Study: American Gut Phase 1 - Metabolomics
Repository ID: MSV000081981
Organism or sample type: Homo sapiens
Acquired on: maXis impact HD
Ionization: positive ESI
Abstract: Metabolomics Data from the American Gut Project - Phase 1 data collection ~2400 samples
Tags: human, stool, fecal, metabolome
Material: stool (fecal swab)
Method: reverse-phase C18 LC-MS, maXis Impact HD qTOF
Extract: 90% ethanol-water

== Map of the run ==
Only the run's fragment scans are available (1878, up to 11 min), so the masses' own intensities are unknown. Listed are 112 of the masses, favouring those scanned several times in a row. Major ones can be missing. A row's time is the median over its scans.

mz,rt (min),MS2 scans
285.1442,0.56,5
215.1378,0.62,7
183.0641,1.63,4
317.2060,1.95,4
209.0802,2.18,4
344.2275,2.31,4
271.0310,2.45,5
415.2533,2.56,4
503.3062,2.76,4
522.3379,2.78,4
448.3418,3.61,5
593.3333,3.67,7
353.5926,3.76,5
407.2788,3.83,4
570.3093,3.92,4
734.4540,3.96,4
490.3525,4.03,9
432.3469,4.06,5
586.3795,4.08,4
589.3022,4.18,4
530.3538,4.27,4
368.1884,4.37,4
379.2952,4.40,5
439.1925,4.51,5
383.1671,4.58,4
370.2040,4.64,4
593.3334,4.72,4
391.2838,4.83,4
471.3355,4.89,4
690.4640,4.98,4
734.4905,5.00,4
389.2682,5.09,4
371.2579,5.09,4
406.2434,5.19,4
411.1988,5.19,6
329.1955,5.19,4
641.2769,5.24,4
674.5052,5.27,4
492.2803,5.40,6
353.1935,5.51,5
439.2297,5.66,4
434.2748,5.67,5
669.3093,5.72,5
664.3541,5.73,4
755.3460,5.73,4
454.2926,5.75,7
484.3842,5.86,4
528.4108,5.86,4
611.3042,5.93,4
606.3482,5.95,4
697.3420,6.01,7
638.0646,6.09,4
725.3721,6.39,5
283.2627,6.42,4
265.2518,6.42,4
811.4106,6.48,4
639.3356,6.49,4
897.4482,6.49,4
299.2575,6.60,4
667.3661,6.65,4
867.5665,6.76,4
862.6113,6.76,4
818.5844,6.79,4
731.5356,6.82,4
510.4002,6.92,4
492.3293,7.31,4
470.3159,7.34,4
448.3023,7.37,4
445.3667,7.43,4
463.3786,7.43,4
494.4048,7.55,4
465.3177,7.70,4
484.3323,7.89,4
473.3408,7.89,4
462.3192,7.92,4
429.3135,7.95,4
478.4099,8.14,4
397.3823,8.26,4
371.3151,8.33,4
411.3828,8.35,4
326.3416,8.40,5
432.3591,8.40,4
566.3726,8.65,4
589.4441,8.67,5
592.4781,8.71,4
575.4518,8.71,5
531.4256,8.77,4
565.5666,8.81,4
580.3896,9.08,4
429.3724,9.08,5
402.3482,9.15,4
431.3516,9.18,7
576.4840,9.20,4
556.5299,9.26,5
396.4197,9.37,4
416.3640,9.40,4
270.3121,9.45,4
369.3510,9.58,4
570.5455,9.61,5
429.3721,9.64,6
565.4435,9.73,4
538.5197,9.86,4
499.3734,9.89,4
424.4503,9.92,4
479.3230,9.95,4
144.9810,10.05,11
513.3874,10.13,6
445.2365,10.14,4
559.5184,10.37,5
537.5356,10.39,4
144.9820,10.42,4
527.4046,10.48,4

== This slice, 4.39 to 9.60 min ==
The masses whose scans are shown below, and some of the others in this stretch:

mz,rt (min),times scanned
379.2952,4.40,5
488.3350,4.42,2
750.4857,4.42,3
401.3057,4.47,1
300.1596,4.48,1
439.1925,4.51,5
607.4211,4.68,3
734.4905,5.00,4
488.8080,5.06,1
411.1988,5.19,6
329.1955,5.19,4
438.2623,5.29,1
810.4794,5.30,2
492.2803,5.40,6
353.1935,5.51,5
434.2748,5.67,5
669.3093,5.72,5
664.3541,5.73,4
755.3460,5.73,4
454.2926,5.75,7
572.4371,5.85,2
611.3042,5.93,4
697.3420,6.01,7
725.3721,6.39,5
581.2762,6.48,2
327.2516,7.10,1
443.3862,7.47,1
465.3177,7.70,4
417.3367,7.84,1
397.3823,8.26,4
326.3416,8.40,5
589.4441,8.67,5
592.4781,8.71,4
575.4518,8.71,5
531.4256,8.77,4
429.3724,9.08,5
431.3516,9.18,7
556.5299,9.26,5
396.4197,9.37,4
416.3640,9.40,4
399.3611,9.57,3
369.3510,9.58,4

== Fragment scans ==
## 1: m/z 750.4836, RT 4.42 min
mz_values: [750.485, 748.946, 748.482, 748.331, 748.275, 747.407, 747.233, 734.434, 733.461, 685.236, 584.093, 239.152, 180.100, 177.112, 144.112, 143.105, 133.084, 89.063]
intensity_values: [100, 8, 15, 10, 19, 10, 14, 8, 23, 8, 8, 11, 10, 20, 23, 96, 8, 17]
Ion formula probably C34H72NO16+. A better scan would help confirm this.

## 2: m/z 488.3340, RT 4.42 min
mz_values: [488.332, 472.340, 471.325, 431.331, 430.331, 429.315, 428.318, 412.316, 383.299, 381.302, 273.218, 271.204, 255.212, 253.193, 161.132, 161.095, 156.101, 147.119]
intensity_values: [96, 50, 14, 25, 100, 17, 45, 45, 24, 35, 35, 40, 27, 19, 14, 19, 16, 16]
Ion formula probably C29H46NO5+. A better scan would help confirm this.

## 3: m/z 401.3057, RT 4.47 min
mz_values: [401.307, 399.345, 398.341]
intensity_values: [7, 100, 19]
Ion formula probably C26H41O3+. A better scan would help confirm this. Some main peaks are unassigned, so the spectrum may be mixed.

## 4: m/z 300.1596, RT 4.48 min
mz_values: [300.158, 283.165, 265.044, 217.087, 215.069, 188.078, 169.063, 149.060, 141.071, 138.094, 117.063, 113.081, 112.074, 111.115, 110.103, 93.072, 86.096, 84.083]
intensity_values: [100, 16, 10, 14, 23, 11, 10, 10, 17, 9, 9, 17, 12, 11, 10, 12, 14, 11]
Ion formula C18H22NO3+; adduct and structure open.

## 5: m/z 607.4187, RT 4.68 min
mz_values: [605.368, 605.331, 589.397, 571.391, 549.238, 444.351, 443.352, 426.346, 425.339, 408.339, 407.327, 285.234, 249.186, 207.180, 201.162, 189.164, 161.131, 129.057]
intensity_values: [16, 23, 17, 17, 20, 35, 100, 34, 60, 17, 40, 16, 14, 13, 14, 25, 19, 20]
Ion formula C35H59O8+; adduct and structure open.

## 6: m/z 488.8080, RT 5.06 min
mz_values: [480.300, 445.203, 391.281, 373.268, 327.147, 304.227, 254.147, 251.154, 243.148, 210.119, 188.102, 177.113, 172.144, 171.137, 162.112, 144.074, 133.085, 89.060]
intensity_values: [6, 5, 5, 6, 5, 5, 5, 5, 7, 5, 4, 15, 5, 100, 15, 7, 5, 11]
Small ions: 162.112 C7H16NO3+, 89.060 C4H9O2+. Formula: undetermined. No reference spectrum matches.

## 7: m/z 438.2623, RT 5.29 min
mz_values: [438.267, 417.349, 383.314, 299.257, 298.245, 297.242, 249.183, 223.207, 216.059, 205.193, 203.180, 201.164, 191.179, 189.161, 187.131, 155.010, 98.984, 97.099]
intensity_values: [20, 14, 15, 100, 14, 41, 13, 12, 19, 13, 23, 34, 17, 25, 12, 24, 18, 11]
Level 3: LPE 15:1 | C20H40NO7P | [M+H]+.
Annotated peaks:
  299.257 = C18H35O3+
  297.242 = C18H33O3+
  205.193 = C15H25+
  201.164 = C15H21+
  191.179 = C14H23+
  155.010 = C3H8O5P+
  98.984 = H4O4P+

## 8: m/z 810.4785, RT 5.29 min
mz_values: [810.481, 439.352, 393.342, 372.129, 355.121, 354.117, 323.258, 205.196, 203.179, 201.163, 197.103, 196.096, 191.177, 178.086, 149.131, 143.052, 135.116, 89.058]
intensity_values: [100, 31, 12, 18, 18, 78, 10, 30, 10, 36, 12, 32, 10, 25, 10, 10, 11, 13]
Small ions: 135.116 C10H15+. Formula: undetermined. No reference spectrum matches.

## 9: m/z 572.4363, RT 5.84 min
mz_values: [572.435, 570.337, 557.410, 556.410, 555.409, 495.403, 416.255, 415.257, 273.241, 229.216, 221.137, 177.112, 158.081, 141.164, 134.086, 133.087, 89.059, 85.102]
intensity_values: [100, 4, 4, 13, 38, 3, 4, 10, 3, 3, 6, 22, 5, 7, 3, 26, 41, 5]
Likely formula C28H58O10 ([M+NH4]+, ion C28H62NO10+). Class: Organooxygen compounds.
Chance of each structure for C28H58O10 [M+NH4]+:
  CCCCCCCCCCOCCOCCOCCOCCOCCOCCOCCOCCOCCO: 0.49
  CC(C)CCCCCCCOCCOCCOCCOCCOCCOCCOCCOCCOCCO: 0.04
  something else: 0.47
Annotated peaks:
  572.435 = C28H62NO10+ precursor
  555.409 = C28H59O10+ (loss of NH3)
  273.241 = C16H33O3+
  229.216 = C14H29O2+
  221.137 = C10H21O5+
  177.112 = C8H17O4+
  158.081 = C7H12NO3+
  141.164 = C10H21+
  89.059 = C4H9O2+

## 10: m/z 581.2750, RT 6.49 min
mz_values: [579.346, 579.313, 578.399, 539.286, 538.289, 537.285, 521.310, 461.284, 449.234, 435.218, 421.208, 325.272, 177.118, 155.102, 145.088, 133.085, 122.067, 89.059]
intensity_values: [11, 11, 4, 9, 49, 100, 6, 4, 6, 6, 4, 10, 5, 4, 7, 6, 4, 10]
Losses from the precursor: CO2 to 537.285. Small ions: 89.059 C4H9O2+. Formula: undetermined. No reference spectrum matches.

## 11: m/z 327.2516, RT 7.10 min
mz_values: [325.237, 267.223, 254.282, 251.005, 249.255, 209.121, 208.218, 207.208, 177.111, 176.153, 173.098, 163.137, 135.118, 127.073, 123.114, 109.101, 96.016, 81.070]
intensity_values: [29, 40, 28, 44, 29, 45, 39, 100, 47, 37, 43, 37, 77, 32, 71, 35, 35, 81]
Small ions: 109.101 C8H13+, 81.070 C6H9+. Formula: undetermined. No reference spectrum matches.

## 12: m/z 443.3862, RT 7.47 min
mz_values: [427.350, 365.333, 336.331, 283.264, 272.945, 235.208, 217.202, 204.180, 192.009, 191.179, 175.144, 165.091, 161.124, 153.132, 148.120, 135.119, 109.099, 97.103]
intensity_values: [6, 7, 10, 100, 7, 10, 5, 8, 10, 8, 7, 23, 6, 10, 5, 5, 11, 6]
Small ions: 165.091 C10H13O2+. Formula candidates: C25H51N2O4+ 0.12; C30H51O2+ 0.11. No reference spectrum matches.

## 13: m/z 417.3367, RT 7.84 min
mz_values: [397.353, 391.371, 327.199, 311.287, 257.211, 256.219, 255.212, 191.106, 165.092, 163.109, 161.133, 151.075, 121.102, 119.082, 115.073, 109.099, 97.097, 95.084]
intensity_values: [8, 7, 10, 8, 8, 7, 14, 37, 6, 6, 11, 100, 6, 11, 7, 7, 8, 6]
Ion formula C27H45O3+; adduct and structure open.
Chance of each structure for C27H44O3 [M+H]+:
  Calcitriol, C=C1C(=CC=C2CCCC3(C)C2CCC3C(C)CCCC(C)(C)O)CC(O)CC1O: 0.25
  1-(3,4-dimethoxyphenyl)nonadec-4-en-6-one, CCCCCCCCCCCCCC(=O)C=CCCCc1ccc(OC)c(OC)c1: 0.05
  something else: 0.70
Annotated peaks:
  257.211 = C15H29O3+
  191.106 = C12H15O2+
  151.075 = C9H11O2+
  95.084 = C7H11+

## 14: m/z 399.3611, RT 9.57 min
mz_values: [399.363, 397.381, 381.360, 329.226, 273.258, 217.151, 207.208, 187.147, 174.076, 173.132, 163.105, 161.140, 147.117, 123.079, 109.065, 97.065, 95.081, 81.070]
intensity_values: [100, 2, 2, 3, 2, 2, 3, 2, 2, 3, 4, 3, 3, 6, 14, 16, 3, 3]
Ion formula C28H47O+; adduct and structure open. Class: Steroids and steroid derivatives.
Chance of each structure for C28H46O [M+H]+:
  CCC(C)CCCC(C)C1CCC2C3CCC4=CC(=O)CCC4(C)C3CCC12C: 0.19
  campest-4-en-3-one, CC(C)C(C)CCC(C)C1CCC2C3CCC4=CC(=O)CCC4(C)C3CCC12C: 0.08
  CC(C)CCCC(C)C1CCC2C3C(C)CC4=CC(=O)CCC4(C)C3CCC12C: 0.06
  CCC(CCCC1CCC2C3CCC4=CC(=O)CCC4(C)C3CCC12C)C(C)C: 0.05
  CCC(CCCC(C)C)C1CCC2C3CCC4=CC(=O)CCC4(C)C3CCC12C: 0.04
  something else: 0.58
Annotated peaks:
  399.363 = C28H47O+ precursor
  273.258 = C20H33+
  187.147 = C14H19+
  173.132 = C13H17+
  147.117 = C11H15+
  123.079 = C8H11O+
  109.065 = C7H9O+
  97.065 = C6H9O+
  81.070 = C6H9+

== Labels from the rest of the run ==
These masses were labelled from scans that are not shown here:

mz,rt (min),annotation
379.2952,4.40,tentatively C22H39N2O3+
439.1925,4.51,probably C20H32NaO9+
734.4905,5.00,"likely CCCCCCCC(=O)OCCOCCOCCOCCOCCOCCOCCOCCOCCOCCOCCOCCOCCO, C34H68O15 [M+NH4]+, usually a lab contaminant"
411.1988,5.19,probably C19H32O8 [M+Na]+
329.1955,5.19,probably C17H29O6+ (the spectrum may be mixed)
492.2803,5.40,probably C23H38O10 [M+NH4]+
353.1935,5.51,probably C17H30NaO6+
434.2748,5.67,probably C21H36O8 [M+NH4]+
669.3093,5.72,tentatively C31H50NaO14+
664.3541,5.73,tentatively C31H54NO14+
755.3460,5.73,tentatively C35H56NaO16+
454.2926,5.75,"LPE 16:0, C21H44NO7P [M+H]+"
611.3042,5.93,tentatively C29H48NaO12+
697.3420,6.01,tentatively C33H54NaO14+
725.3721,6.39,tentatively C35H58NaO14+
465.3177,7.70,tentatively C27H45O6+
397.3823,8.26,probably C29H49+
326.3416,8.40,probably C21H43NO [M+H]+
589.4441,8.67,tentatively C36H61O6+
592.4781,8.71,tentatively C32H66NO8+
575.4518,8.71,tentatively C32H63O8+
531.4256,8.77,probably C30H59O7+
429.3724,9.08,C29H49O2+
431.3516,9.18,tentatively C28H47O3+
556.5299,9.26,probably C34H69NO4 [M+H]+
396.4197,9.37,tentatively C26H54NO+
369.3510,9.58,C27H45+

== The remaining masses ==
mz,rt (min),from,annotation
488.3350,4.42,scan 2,tentatively C29H46NO5+
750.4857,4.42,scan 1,tentatively C34H72NO16+
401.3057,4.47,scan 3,tentatively C26H41O3+ (the spectrum may be mixed)
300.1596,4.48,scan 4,probably C18H22NO3+
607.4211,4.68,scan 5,probably C35H59O8+
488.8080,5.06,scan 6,no label
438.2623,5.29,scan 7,"LPE 15:1, C20H40NO7P [M+H]+"
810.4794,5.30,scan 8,no label
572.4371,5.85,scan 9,probably C28H58O10 [M+NH4]+
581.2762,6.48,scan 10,no label
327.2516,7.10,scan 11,no label
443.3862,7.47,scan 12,no label
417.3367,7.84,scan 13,C27H45O3+
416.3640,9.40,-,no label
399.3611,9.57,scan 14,C28H47O+